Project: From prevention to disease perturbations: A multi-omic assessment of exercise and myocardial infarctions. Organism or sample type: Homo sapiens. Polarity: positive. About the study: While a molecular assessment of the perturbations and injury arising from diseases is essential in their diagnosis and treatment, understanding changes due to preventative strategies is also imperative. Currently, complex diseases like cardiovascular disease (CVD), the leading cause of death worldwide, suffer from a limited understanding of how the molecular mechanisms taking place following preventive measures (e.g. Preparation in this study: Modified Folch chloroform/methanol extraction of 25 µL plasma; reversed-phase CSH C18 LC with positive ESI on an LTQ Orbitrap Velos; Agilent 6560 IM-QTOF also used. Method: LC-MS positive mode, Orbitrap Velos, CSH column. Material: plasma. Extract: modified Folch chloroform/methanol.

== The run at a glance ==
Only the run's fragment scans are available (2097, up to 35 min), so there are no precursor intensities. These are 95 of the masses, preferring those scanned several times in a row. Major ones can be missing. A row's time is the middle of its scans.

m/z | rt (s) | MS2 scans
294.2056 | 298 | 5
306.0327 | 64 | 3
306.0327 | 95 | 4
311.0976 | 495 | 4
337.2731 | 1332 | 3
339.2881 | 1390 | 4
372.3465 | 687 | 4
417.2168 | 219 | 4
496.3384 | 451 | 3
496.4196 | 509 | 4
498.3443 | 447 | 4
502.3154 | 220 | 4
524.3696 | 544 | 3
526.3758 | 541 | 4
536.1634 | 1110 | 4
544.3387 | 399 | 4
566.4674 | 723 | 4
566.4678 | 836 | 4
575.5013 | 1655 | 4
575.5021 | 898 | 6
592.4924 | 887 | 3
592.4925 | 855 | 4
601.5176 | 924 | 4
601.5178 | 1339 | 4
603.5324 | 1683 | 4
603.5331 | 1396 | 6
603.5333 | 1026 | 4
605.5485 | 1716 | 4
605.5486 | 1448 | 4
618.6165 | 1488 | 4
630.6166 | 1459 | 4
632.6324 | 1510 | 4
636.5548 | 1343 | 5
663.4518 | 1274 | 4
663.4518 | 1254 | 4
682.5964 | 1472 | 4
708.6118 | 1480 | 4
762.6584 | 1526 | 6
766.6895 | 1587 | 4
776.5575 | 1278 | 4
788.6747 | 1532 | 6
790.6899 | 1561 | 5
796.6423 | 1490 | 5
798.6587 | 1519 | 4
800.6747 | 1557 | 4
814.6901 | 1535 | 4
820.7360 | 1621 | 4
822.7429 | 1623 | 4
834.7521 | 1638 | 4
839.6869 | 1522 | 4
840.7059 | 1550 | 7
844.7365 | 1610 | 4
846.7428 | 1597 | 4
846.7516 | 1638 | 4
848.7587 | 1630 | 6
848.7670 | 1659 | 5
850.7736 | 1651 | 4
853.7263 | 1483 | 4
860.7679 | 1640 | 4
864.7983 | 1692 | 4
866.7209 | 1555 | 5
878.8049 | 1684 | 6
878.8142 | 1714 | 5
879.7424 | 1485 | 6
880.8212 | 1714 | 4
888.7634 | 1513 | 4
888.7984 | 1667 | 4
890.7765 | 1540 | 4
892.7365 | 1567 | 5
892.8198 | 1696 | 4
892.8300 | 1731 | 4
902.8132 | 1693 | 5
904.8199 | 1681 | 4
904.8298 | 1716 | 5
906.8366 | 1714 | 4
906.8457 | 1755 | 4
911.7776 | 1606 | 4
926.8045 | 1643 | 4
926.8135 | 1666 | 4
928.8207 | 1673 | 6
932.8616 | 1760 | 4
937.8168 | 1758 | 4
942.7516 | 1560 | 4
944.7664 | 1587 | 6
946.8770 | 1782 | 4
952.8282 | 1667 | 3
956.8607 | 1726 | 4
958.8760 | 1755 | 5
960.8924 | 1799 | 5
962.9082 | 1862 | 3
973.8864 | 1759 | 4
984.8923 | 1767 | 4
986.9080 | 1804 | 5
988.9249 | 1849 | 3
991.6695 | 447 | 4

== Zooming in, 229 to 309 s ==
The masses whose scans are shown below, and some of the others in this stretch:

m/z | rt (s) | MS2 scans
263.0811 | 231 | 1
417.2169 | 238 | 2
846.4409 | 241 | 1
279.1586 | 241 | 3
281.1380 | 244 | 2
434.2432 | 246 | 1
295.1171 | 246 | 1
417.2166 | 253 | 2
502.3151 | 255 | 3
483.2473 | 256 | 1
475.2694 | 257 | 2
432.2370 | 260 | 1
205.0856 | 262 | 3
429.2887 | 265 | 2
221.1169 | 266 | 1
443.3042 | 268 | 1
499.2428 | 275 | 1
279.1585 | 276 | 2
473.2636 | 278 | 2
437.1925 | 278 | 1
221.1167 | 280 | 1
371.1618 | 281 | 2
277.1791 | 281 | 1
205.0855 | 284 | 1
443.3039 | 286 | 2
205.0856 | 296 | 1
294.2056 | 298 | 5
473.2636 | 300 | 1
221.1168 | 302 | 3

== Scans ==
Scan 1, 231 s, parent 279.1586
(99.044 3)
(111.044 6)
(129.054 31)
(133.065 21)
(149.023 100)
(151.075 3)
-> Likely formula C16H22O4 ([M+H]+, ion C16H23O4+). (p = 0.99).
Possible structures for C16H22O4 [M+H]+ (probability):
- Dibutyl phthalate, CCCCOC(=O)c1ccccc1C(=O)OCCCC: 50%
- Diisobutyl phthalate, CC(C)COC(=O)c1ccccc1C(=O)OCC(C)C: 6%
- none of these: 44%
Annotated peaks:
- 149.023 C8H5O3+
- 133.065 C9H9O+
- 129.054 C6H9O3+
- 111.044 C6H7O2+

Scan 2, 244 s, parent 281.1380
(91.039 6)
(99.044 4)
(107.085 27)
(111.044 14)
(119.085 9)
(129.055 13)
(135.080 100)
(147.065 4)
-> Ion formula C15H21O5+; adduct and structure open. (p = 0.99).
Possible structures for C15H22O6 [M+H-H2O]+ (probability):
- Cc1ccc(C2OC(CO)C(O)C(C(O)CO)O2)cc1C: 10%
- Cc1ccc(C2OCC(O)C(C(O)C(O)CO)O2)cc1C: 5%
- none of these: 85%
Annotated peaks:
- 135.080 C9H11O+
- 129.055 C6H9O3+
- 119.085 C9H11+
- 111.044 C6H7O2+
- 107.085 C8H11+
- 99.044 C5H7O2+
- 91.039 C3H7O3+

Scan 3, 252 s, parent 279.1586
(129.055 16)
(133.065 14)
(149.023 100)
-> Likely formula C16H22O4 ([M+H]+, ion C16H23O4+). (p = 0.97).
Annotated peaks:
- 149.023 C8H5O3+
- 133.065 C9H9O+
- 129.055 C6H9O3+

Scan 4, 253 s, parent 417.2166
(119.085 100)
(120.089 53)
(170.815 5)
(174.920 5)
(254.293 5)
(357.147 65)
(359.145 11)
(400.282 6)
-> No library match. Candidate ion formulas, none certain: C26H29N2O3+ 0.55. If right, neutral C26H28N2O3, [M+H]+. Assuming C26H29N2O3+: fragment formulas: 357.147 C24H21O3+, 119.085 C9H11+.

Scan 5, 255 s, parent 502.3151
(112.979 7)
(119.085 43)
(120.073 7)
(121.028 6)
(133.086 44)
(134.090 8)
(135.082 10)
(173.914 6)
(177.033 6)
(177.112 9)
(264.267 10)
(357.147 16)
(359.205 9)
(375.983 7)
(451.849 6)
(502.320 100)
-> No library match. Formula: undetermined. Low-mass fragments fit 133.086 C6H13O3+, 119.085 C9H11+.

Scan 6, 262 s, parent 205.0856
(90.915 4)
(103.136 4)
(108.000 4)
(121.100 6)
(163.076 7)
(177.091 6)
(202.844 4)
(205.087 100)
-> Ion formula C12H13O3+; adduct and structure open.

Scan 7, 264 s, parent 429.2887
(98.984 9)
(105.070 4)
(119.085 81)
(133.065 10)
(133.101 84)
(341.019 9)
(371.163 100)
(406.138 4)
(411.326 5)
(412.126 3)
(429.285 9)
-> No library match. Formula: undetermined. Low-mass fragments fit 133.101 C10H13+, 119.085 C9H11+.

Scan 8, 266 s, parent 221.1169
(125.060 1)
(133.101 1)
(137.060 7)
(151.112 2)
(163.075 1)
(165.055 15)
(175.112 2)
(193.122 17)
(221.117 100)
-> Ion formula C13H17O3+; adduct and structure open. (p = 1.00).
Annotated peaks:
- 221.117 precursor
- 193.122 C12H17O2+ (CO lost)
- 175.112 C12H15O+ (CH2O2 lost)
- 165.055 C9H9O3+ (C4H8 lost)
- 151.112 C10H15O+ (C3H2O2 lost)
- 137.060 C8H9O2+ (C5H8O lost)
- 133.101 C10H13+ (C3H4O3 lost)
- 125.060 C7H9O2+ (C6H8O lost)

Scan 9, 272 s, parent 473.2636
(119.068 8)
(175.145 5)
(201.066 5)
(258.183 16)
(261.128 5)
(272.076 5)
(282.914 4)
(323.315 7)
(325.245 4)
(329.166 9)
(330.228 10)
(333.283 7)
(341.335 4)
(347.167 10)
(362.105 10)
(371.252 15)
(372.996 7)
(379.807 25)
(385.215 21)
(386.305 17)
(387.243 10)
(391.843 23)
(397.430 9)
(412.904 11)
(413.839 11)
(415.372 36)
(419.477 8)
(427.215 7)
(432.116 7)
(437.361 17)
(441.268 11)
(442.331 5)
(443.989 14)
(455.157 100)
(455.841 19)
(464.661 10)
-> Best ion formula, uncertain: C26H37N2O6+. A better scan would help confirm this. Much of the strong signal is not assigned to this ion.

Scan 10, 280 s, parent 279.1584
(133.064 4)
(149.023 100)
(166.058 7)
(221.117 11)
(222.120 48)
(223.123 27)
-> Likely formula C16H22O4 ([M+H]+, ion C16H23O4+). (p = 0.91).
Annotated peaks:
- 221.117 C13H17O3+ (C3H6O lost)
- 149.023 C8H5O3+
- 133.064 C9H9O+

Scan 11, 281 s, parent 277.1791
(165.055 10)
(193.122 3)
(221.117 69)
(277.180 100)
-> Likely formula C17H24O3 ([M+H]+, ion C17H25O3+). (p = 0.82).
Annotated peaks:
- 277.180 precursor
- 221.117 C13H17O3+ (C4H8 lost)
- 193.122 C12H17O2+ (C5H8O lost)
- 165.055 C9H9O3+

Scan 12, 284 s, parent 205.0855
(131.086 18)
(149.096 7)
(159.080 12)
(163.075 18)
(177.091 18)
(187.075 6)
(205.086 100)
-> Ion formula C12H13O3+; adduct and structure open. (p = 1.00).
Annotated peaks:
- 205.086 precursor
- 187.075 C12H11O2+ (H2O lost)
- 177.091 C11H13O2+ (CO lost)
- 163.075 C10H11O2+ (C2H2O lost)
- 159.080 C11H11O+ (CH2O2 lost)
- 149.096 C10H13O+ (C2O2 lost)
- 131.086 C10H11+ (C2H2O3 lost)

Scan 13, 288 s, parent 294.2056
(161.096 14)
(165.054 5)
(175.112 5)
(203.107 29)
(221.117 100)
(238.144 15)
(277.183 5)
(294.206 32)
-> Best ion formula, uncertain: C17H28NO3+. (p = 0.78).
Annotated peaks:
- 294.206 precursor
- 238.144 C13H20NO3+ (C4H8 lost)
- 221.117 C13H17O3+ (C4H11N lost)
- 175.112 C12H15O+
- 165.054 C9H9O3+
- 161.096 C11H13O+

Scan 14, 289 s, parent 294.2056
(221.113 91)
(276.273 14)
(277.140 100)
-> Best ion formula, uncertain: C17H28NO3+. Much of the strong signal is not assigned to this ion.

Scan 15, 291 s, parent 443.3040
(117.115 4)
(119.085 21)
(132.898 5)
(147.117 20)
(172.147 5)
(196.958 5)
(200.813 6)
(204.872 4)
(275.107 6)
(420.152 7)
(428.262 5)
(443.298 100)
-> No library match. Formula: undetermined. Low-mass fragments fit 147.117 C11H15+, 119.085 C9H11+.

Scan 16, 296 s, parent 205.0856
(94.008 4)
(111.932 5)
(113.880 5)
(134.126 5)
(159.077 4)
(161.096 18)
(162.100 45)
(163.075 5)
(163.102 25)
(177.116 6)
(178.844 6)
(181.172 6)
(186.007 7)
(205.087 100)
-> Ion formula C12H13O3+; adduct and structure open. A better scan would help confirm this.

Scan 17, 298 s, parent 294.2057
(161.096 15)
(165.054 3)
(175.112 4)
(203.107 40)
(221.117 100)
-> Ion formula C17H28NO3+; adduct and structure open. (p = 1.00).
Annotated peaks:
- 221.117 C13H17O3+ (C4H11N lost)
- 175.112 C12H15O+
- 161.096 C11H13O+

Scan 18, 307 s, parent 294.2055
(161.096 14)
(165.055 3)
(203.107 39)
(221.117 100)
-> Ion formula C17H28NO3+; adduct and structure open. (p = 1.00).
Annotated peaks:
- 221.117 C13H17O3+ (C4H11N lost)
- 161.096 C11H13O+

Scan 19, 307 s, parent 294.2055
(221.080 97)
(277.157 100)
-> Ion formula C17H28NO3+; adduct and structure open. Much of the strong signal is not assigned to this ion.

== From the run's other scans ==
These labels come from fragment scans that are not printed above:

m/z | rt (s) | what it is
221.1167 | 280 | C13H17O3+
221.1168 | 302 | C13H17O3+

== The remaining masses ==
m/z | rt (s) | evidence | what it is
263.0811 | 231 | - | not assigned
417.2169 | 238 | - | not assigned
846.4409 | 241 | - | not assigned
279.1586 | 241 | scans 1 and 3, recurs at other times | probably C16H22O4 [M+H]+ (perhaps background, or a peak's tail)
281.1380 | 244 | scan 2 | C15H21O5+
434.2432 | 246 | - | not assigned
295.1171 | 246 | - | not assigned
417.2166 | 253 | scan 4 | not assigned
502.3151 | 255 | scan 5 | not assigned
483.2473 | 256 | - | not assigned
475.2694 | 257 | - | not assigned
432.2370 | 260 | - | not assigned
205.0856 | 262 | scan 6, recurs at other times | probably C12H13O3+ (perhaps background, or a peak's tail)
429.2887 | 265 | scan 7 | not assigned
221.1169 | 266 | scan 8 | C13H17O3+
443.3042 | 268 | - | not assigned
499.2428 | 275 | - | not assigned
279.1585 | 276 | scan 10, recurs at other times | probably C16H22O4 [M+H]+ (perhaps background, or a peak's tail)
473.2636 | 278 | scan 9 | tentatively C26H37N2O6+ (the spectrum may be mixed)
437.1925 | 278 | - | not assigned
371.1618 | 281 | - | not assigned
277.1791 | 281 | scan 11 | probably C17H24O3 [M+H]+
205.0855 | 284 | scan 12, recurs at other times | C12H13O3+ (perhaps background, or a peak's tail)
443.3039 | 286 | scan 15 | not assigned
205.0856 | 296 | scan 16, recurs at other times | probably C12H13O3+ (perhaps background, or a peak's tail)
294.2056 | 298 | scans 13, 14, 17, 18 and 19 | tentatively C17H28NO3+
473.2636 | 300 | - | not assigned